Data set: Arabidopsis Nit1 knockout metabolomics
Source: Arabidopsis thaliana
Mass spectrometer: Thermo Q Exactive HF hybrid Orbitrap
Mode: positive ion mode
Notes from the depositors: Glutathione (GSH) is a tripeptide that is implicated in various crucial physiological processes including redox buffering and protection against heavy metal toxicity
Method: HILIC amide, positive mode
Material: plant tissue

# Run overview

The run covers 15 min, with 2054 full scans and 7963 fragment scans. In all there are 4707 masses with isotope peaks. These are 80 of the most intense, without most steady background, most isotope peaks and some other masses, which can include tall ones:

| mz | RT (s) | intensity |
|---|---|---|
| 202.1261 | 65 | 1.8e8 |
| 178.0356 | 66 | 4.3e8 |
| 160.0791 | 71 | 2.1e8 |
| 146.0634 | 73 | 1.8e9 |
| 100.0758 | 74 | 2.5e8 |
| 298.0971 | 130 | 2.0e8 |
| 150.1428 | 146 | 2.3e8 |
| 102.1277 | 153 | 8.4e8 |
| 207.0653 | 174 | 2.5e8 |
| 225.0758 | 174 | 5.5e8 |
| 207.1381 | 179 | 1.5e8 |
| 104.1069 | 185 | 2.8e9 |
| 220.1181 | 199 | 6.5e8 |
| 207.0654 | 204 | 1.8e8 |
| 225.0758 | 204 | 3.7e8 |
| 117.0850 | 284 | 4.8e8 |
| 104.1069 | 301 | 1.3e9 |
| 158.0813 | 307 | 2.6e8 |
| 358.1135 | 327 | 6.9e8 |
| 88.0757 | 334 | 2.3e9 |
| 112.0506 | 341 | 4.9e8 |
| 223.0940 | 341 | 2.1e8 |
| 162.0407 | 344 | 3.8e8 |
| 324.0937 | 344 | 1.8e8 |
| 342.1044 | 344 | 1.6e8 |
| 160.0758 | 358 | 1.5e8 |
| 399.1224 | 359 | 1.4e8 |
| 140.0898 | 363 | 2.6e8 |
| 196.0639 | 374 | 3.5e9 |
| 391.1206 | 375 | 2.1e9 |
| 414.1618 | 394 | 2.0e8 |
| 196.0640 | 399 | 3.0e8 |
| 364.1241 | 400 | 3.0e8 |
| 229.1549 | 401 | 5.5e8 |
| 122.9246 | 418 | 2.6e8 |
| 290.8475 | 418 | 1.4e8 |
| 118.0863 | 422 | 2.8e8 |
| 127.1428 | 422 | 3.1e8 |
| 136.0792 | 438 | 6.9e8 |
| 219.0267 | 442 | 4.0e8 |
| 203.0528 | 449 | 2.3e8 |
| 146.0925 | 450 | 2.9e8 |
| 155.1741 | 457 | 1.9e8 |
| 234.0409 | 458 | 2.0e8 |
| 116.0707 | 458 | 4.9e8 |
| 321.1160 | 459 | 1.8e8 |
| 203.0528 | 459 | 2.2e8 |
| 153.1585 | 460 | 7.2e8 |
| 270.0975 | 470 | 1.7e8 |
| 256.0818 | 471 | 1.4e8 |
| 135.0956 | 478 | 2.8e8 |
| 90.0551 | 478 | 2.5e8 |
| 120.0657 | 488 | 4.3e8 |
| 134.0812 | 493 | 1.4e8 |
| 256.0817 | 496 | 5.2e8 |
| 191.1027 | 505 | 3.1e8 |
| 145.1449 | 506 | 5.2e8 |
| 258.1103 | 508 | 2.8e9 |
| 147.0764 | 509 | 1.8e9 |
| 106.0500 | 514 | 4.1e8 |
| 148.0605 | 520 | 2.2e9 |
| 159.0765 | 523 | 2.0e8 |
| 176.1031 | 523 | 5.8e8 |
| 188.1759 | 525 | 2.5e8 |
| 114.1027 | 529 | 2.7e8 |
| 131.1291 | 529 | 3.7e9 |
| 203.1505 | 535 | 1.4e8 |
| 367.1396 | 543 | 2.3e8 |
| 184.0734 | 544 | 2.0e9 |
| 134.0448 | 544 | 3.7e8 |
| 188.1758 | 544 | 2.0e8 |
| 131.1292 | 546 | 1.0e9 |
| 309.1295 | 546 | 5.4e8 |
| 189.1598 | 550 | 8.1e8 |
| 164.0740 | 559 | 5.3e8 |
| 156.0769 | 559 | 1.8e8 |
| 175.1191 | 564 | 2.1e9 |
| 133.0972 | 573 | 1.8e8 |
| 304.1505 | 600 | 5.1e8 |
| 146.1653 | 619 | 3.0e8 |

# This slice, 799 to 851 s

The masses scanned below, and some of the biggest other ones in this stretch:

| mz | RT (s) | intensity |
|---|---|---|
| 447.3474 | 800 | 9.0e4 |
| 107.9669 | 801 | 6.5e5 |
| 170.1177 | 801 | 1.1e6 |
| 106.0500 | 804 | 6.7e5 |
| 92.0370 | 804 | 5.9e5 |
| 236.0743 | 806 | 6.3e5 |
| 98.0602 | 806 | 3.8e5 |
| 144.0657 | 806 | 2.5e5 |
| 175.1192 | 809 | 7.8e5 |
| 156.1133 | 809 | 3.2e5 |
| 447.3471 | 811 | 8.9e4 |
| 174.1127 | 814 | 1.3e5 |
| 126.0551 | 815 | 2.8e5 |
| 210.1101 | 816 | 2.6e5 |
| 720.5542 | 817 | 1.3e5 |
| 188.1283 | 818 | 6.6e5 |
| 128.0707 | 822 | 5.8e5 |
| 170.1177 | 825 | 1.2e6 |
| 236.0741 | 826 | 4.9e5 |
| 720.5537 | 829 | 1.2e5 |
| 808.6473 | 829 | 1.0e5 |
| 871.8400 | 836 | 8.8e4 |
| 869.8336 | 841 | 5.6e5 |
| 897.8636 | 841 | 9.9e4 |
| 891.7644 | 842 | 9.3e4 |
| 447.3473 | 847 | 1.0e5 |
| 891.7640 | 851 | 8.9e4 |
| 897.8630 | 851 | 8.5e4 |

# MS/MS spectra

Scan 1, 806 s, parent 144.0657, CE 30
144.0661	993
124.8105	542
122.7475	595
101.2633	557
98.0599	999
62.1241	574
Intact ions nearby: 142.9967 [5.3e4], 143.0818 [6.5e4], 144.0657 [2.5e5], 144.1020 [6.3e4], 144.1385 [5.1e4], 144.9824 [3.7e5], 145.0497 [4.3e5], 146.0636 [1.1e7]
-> Precursor loses CH2O2 to 98.0599. Composition C6H10NO3+; not identified further. Another ion of the same compound would help confirm this. Much of the strong signal is not assigned to this ion.

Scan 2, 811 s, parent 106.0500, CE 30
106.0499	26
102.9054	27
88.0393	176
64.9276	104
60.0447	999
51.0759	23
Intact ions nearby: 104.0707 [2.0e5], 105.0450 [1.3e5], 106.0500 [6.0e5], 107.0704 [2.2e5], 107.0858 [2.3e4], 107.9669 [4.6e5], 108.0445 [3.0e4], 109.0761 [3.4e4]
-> Composition C3H8NO3+; not identified further. Likely class: Carboxylic acids and derivatives.

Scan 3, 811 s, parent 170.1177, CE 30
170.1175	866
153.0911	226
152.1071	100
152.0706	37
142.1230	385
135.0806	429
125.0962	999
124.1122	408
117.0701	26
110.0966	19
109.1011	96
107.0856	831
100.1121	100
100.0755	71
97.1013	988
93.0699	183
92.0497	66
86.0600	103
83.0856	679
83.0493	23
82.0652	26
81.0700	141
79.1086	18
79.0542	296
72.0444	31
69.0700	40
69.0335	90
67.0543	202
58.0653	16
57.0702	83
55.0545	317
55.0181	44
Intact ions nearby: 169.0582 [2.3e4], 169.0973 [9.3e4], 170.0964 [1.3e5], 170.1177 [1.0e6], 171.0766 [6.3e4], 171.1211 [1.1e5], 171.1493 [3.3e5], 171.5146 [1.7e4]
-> Composition C9H16NO2+; not identified further.

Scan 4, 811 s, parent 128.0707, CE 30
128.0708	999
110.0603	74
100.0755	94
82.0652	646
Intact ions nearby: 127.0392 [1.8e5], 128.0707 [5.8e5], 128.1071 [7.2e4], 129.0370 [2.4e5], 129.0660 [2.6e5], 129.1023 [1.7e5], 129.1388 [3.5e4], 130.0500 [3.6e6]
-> Composition C6H10NO2+; not identified further.

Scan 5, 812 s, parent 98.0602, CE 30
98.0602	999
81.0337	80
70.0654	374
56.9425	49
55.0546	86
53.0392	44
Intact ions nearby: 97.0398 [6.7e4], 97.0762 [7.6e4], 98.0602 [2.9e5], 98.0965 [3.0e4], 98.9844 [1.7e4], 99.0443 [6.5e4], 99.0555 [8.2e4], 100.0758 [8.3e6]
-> Composition C5H8NO+; not identified further. May be an in-source fragment.

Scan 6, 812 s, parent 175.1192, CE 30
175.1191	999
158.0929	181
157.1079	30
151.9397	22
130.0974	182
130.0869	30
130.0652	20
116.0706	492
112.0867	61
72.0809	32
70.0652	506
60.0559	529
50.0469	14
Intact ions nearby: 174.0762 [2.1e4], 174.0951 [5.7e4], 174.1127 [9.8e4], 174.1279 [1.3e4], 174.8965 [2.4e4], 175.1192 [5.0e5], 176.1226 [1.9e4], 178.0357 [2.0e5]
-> Arginine, C6H14N4O2, [M+H]+, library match (level 2). SMILES NC(N)=NCCCC(N)C(=O)O. (Organic acids and derivatives > Carboxylic acids and derivatives)

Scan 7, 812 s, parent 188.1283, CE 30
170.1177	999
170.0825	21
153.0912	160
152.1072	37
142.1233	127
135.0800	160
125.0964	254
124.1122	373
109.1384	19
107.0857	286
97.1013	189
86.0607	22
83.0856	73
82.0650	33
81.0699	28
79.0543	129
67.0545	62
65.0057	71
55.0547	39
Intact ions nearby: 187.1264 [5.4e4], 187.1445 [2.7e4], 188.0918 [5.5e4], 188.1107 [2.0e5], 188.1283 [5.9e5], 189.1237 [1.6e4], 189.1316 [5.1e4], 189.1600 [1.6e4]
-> Level 3: related to the [M+H]+ ion of Azelaic acid, O=C(O)CCCCCCCC(=O)O, with +HN -O (-0.9840 Da). Formula C9H17NO3, [M+H]+. The link is tentative.

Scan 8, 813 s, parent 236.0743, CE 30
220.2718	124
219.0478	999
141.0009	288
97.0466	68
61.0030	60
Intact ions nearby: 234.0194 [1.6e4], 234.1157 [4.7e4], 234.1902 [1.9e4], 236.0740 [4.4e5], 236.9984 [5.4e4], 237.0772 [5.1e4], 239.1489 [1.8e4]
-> Composition C12H14NO2S+; not identified further.

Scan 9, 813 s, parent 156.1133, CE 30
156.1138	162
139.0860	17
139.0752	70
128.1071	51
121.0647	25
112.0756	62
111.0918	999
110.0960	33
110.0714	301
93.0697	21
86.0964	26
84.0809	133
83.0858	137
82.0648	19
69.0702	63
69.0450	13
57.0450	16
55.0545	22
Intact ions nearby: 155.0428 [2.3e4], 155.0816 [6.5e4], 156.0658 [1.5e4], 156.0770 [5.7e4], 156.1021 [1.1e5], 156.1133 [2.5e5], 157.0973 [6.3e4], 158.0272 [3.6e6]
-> Composition C7H14N3O+; not identified further. Likely class: Carboxylic acids and derivatives.

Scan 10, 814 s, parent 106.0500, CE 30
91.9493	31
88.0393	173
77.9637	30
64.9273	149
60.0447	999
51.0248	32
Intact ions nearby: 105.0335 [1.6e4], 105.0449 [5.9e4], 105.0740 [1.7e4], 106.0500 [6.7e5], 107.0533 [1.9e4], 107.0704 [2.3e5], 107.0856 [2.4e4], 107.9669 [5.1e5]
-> Composition C3H8NO3+; not identified further. Likely class: Carboxylic acids and derivatives.

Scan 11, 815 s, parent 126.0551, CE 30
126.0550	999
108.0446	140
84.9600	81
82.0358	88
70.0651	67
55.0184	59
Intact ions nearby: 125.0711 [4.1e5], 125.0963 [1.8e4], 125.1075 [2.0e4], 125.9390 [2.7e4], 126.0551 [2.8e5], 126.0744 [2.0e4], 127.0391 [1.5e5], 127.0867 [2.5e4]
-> Composition C6H8NO2+; not identified further.
Structure candidates for C6H7NO2 [M+H]+, most likely first:
  6-(hydroxymethyl)pyridin-3-ol, OCc1ccc(O)cn1: 28%
  1,4-oxazepin-3-ylmethanol, OCC1=COC=CC=N1: 5%
  other: 67%

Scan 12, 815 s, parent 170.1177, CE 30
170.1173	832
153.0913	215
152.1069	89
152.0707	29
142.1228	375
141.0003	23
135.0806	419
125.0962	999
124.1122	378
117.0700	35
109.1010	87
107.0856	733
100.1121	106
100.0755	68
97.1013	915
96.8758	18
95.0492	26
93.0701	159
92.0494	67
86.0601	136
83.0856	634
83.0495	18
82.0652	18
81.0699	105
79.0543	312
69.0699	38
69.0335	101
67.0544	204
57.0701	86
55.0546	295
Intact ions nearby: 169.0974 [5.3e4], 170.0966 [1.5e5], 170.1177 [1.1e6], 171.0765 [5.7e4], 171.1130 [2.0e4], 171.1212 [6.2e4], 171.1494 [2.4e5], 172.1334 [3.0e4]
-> Composition C9H16NO2+; not identified further.

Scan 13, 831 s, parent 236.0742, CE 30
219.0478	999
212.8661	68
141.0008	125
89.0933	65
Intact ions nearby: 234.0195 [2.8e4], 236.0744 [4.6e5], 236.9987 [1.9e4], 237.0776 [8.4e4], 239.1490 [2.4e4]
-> Composition C12H14NO2S+; not identified further.

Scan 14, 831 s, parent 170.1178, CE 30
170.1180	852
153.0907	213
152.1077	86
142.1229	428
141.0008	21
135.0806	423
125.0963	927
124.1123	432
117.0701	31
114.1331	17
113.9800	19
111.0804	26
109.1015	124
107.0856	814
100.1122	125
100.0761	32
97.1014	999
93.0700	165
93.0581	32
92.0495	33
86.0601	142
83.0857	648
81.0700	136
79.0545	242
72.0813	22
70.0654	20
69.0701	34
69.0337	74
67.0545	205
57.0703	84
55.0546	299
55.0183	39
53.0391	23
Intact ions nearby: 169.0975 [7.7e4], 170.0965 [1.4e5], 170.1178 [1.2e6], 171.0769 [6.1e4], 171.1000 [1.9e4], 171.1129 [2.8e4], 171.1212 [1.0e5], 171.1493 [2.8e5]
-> Composition C9H16NO2+; not identified further.

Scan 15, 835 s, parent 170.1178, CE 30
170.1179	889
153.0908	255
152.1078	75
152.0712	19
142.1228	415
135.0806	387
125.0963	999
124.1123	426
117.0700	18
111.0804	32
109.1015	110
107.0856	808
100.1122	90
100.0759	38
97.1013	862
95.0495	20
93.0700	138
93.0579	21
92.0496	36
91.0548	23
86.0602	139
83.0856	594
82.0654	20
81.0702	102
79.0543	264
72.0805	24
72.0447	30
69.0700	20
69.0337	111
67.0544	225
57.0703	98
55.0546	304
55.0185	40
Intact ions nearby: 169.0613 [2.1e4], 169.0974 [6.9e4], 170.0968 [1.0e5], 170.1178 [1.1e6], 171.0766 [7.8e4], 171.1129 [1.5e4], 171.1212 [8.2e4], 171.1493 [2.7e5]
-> Composition C9H16NO2+; not identified further.

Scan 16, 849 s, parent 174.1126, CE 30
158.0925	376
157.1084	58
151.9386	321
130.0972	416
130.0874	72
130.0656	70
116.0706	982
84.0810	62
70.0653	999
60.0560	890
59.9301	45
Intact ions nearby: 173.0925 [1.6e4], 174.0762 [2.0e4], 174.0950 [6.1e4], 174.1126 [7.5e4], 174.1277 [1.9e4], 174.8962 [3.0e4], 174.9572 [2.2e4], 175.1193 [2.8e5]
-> Tentatively CC(=O)CC(C)NC(C)C(=O)O or a related isomer (C8H15NO3, [M+H]+). The spectrum may be mixed.

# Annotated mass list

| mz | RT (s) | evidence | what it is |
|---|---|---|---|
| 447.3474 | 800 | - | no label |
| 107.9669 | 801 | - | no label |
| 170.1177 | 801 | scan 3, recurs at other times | C9H16NO2+ (perhaps background, or a peak's tail) |
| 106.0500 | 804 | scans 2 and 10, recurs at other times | C3H8NO3+ (perhaps background, or a peak's tail) |
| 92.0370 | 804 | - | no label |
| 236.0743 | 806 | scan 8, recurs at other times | C12H14NO2S+ (perhaps background, or a peak's tail) |
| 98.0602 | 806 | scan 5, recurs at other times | C5H8NO+ (perhaps background, or a peak's tail) |
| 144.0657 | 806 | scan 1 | probably C6H10NO3+ (the spectrum may be mixed) |
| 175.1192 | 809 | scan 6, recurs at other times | putatively Arginine, C6H14N4O2 [M+H]+ (perhaps background, or a peak's tail) |
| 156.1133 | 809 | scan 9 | C7H14N3O+ |
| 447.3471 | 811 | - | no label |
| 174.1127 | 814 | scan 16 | tentatively CC(=O)CC(C)NC(C)C(=O)O or an isomer, C8H15NO3 [M+H]+ (the spectrum may be mixed) |
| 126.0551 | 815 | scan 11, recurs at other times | C6H8NO2+ (perhaps background, or a peak's tail) |
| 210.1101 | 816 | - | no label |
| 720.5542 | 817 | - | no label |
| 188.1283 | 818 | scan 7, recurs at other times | probably C9H17NO3 [M+H]+ (perhaps background, or a peak's tail) |
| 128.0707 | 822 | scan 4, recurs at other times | C6H10NO2+ (perhaps background, or a peak's tail) |
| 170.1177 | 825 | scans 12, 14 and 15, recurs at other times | C9H16NO2+ (perhaps background, or a peak's tail) |
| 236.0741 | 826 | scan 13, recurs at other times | C12H14NO2S+ (perhaps background, or a peak's tail) |
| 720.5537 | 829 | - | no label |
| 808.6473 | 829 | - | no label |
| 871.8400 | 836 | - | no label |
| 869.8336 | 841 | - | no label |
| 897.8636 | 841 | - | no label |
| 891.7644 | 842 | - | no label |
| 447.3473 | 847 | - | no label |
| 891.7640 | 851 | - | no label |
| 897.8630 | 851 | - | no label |